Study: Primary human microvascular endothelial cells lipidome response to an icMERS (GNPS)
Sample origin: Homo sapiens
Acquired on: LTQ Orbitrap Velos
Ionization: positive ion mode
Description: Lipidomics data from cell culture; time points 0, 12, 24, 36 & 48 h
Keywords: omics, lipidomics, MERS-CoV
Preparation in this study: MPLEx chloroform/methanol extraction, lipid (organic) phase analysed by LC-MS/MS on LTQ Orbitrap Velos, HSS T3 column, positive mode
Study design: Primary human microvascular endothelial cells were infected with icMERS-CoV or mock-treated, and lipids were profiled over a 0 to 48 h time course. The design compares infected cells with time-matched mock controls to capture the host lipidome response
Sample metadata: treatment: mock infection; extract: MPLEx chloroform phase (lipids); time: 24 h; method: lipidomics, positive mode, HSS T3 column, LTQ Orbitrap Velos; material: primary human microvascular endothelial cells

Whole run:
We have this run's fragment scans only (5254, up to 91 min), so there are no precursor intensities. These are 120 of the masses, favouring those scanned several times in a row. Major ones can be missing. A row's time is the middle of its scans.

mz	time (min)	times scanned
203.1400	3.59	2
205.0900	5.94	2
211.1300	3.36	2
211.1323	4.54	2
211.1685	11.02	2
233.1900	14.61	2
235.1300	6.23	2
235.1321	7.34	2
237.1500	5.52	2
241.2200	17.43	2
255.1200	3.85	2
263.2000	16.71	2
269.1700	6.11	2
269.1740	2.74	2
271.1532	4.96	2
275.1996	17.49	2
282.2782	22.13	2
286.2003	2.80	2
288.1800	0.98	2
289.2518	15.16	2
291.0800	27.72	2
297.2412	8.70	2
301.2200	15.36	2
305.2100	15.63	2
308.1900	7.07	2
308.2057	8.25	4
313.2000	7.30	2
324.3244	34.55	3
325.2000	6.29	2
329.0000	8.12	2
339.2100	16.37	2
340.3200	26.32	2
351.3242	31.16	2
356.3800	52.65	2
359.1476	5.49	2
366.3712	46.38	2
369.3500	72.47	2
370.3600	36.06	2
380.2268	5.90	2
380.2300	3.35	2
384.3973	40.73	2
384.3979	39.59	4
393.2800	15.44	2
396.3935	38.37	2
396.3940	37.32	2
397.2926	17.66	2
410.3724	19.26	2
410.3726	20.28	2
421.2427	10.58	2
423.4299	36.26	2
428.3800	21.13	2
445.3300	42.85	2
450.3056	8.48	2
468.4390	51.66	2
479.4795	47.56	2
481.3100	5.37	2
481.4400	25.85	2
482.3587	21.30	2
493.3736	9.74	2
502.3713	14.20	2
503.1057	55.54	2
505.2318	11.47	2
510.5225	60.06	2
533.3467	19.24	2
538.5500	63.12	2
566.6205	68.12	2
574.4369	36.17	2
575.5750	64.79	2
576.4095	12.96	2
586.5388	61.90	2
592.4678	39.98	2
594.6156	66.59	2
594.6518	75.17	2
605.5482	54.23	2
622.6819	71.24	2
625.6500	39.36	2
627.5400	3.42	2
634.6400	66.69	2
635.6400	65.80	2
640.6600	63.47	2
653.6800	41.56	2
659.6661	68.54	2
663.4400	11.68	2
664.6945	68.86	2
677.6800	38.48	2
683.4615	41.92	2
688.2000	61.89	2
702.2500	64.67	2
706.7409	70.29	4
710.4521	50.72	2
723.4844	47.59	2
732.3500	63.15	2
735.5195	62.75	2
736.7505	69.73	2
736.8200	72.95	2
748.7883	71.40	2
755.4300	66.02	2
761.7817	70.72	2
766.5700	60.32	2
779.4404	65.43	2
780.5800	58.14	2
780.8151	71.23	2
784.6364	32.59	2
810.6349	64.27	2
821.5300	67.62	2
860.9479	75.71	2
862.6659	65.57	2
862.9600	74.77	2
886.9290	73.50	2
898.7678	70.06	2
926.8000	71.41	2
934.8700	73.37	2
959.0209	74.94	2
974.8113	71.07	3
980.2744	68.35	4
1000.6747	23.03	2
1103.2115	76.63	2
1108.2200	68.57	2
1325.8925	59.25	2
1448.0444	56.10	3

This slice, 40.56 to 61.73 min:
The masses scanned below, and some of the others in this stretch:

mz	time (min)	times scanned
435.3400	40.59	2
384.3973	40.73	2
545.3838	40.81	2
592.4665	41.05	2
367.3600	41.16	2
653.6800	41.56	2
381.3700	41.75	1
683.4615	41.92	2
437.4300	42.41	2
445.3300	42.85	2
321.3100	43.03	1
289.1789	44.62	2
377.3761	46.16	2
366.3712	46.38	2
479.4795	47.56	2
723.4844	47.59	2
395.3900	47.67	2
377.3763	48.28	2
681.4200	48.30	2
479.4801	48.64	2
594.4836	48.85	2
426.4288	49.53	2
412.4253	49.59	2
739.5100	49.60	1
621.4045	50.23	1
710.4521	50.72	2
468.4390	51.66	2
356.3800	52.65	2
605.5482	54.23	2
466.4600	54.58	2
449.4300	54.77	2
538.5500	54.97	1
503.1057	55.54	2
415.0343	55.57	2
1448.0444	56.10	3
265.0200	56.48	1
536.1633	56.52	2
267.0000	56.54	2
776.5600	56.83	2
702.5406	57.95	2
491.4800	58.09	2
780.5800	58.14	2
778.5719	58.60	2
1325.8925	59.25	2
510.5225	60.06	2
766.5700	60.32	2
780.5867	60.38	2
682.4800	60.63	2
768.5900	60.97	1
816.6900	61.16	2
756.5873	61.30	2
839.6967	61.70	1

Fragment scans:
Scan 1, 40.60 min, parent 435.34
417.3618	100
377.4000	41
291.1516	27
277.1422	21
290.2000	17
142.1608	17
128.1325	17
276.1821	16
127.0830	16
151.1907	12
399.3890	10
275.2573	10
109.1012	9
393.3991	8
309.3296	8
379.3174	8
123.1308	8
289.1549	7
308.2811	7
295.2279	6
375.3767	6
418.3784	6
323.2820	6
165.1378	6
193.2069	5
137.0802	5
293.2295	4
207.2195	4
Fragments with one fitting formula: 165.1378 C10H17N2+, 109.1012 C8H13+.

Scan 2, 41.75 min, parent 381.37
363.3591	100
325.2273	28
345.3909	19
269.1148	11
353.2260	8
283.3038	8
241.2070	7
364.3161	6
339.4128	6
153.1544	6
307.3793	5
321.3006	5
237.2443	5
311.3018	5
No annotation.

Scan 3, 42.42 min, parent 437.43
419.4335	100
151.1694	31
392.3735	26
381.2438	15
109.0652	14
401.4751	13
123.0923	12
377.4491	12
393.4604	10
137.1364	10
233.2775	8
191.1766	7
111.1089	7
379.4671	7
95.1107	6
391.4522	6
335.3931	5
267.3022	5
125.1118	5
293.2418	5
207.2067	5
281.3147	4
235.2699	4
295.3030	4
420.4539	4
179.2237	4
Fragments with one fitting formula: 109.0652 C7H9O+.

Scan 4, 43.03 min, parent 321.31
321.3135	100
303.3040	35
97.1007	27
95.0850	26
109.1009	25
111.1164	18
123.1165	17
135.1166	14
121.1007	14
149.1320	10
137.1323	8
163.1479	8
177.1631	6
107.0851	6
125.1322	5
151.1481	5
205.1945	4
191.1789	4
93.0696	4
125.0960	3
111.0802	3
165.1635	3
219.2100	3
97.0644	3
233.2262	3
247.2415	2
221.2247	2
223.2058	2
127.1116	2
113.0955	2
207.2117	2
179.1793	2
Fragments with one fitting formula: 121.1007 C9H13+, 111.1164 C8H15+, 109.1009 C8H13+, 97.1007 C7H13+, 95.0850 C7H11+.

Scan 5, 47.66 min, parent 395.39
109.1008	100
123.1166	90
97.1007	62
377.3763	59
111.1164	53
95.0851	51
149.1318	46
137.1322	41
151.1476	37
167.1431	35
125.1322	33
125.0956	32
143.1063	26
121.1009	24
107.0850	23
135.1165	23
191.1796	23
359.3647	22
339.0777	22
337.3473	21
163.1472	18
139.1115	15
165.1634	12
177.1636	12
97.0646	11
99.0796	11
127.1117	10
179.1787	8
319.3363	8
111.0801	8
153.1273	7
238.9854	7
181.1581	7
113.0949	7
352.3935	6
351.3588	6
Fragments with one fitting formula: 123.1166 C9H15+, 111.1164 C8H15+, 109.1008 C8H13+, 97.1007 C7H13+, 95.0851 C7H11+.

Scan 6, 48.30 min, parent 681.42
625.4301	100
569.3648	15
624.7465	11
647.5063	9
Unassigned.

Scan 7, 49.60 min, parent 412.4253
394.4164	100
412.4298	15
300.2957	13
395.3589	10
No annotation.

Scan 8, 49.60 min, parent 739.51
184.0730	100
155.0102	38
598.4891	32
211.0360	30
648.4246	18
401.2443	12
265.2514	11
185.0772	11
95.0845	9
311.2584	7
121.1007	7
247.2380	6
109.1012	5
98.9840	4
Fragments with one fitting formula: 121.1007 C9H13+, 95.0845 C7H11+.

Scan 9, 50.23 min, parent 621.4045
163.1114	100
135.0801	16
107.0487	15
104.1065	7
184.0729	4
Fragments with one fitting formula: 163.1114 C11H15O+, 135.0801 C9H11O+, 104.1065 C5H14NO+.

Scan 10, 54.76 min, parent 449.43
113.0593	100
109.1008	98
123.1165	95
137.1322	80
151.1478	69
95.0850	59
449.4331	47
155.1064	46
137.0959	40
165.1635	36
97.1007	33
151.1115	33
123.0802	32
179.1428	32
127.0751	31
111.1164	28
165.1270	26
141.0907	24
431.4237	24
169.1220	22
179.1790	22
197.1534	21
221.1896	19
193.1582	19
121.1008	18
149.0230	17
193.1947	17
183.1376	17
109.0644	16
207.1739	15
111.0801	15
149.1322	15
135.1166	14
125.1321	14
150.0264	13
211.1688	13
Fragments with one fitting formula: 151.1478 C11H19+, 137.1322 C10H17+, 123.1165 C9H15+, 109.1008 C8H13+, 95.0850 C7H11+.

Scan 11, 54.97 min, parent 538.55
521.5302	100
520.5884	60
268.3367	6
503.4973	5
Reads as inorganic or metal-containing ion.

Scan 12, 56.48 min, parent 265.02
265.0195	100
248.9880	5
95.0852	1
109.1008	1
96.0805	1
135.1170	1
No annotation.

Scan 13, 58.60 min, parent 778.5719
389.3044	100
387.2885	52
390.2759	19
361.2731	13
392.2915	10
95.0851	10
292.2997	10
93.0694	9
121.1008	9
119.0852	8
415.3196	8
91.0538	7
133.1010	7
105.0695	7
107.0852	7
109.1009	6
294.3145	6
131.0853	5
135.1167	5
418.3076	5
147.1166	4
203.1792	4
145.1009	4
Fragments: 389.3044 C25H41O3+, 387.2885 C25H39O3+, 361.2731 C23H37O3+, 292.2997 C20H38N+, 95.0851 C7H11+, 93.0694 C7H9+. Formula only (level 4): C45H80NO7P, [M+H]+.

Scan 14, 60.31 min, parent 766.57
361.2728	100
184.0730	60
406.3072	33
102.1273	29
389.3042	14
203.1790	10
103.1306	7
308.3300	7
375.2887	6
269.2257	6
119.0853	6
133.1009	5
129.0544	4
Peaks explained: 361.2728 C23H37O3+, 184.0730 C5H15NO4P+. ether phosphatidylcholine; PC O-36:5; C44H80NO7P; [M+H]+.

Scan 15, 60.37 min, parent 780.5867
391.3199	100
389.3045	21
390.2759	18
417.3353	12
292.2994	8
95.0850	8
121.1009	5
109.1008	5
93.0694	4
Peaks explained: 417.3353 C27H45O3+, 391.3199 C25H43O3+. Tentative: PE O-40:5 (C45H82NO7P, [M+H]+). (ether phosphatidylethanolamine)

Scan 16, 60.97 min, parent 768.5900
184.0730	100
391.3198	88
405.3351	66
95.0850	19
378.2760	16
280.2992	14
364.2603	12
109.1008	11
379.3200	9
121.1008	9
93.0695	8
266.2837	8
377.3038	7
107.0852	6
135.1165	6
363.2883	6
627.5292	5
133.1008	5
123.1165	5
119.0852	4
Assigned product ions: 405.3351 C26H45O3+, 391.3198 C25H43O3+, 184.0730 C5H15NO4P+. [M+H]+ of PC O-36:4, C44H82NO7P (rule-based lipid annotation).

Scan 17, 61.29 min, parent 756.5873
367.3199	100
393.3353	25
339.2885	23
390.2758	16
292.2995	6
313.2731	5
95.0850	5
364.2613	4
Assigned product ions: 393.3353 C25H45O3+, 367.3199 C23H43O3+, 339.2885 C21H39O3+, 292.2995 C20H38N+. Level 3: C43H82NO7P | [M+H]+ | PE O-38:3 or isomer.

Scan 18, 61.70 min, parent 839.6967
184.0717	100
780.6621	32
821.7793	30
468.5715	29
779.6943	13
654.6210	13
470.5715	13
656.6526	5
[M+H]+ of SM 44:3;O2, C49H95N2O6P (rule-based lipid annotation).

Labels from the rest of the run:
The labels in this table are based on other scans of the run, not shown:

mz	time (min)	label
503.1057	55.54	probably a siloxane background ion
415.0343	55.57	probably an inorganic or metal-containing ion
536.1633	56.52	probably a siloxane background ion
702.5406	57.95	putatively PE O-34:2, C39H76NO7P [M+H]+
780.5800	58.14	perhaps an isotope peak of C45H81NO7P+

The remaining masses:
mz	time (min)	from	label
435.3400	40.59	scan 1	unlabelled
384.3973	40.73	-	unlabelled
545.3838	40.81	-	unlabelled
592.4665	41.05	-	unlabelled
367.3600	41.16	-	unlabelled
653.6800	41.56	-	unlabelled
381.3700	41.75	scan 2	unlabelled
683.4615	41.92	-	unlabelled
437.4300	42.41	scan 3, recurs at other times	unlabelled (perhaps background, or a peak's tail)
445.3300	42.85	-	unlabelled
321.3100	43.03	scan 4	unlabelled
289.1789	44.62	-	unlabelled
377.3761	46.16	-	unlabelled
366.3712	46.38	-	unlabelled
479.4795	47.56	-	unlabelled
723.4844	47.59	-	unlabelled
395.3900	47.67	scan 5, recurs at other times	unlabelled (perhaps background, or a peak's tail)
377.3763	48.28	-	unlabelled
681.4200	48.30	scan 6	unlabelled
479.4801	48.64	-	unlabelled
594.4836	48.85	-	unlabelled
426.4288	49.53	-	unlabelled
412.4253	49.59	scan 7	unlabelled
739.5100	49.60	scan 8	unlabelled
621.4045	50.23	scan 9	unlabelled
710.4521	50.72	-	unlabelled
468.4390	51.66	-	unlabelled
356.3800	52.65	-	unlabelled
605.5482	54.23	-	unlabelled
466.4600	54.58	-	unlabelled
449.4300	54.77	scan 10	unlabelled
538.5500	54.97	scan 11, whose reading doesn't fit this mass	unlabelled
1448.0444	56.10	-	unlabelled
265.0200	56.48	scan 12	unlabelled
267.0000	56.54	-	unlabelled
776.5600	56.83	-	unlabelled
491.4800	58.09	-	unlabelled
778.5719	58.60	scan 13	probably C45H80NO7P [M+H]+
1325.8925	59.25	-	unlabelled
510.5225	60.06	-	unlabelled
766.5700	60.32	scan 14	PC O-36:5, C44H80NO7P [M+H]+
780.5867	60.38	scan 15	tentatively PE O-40:5 or an isomer, C45H82NO7P [M+H]+
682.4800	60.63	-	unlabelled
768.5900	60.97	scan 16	PC O-36:4, C44H82NO7P [M+H]+
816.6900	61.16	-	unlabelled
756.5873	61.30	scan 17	tentatively PE O-38:3 or an isomer, C43H82NO7P [M+H]+
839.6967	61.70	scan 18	SM 44:3;O2, C49H95N2O6P [M+H]+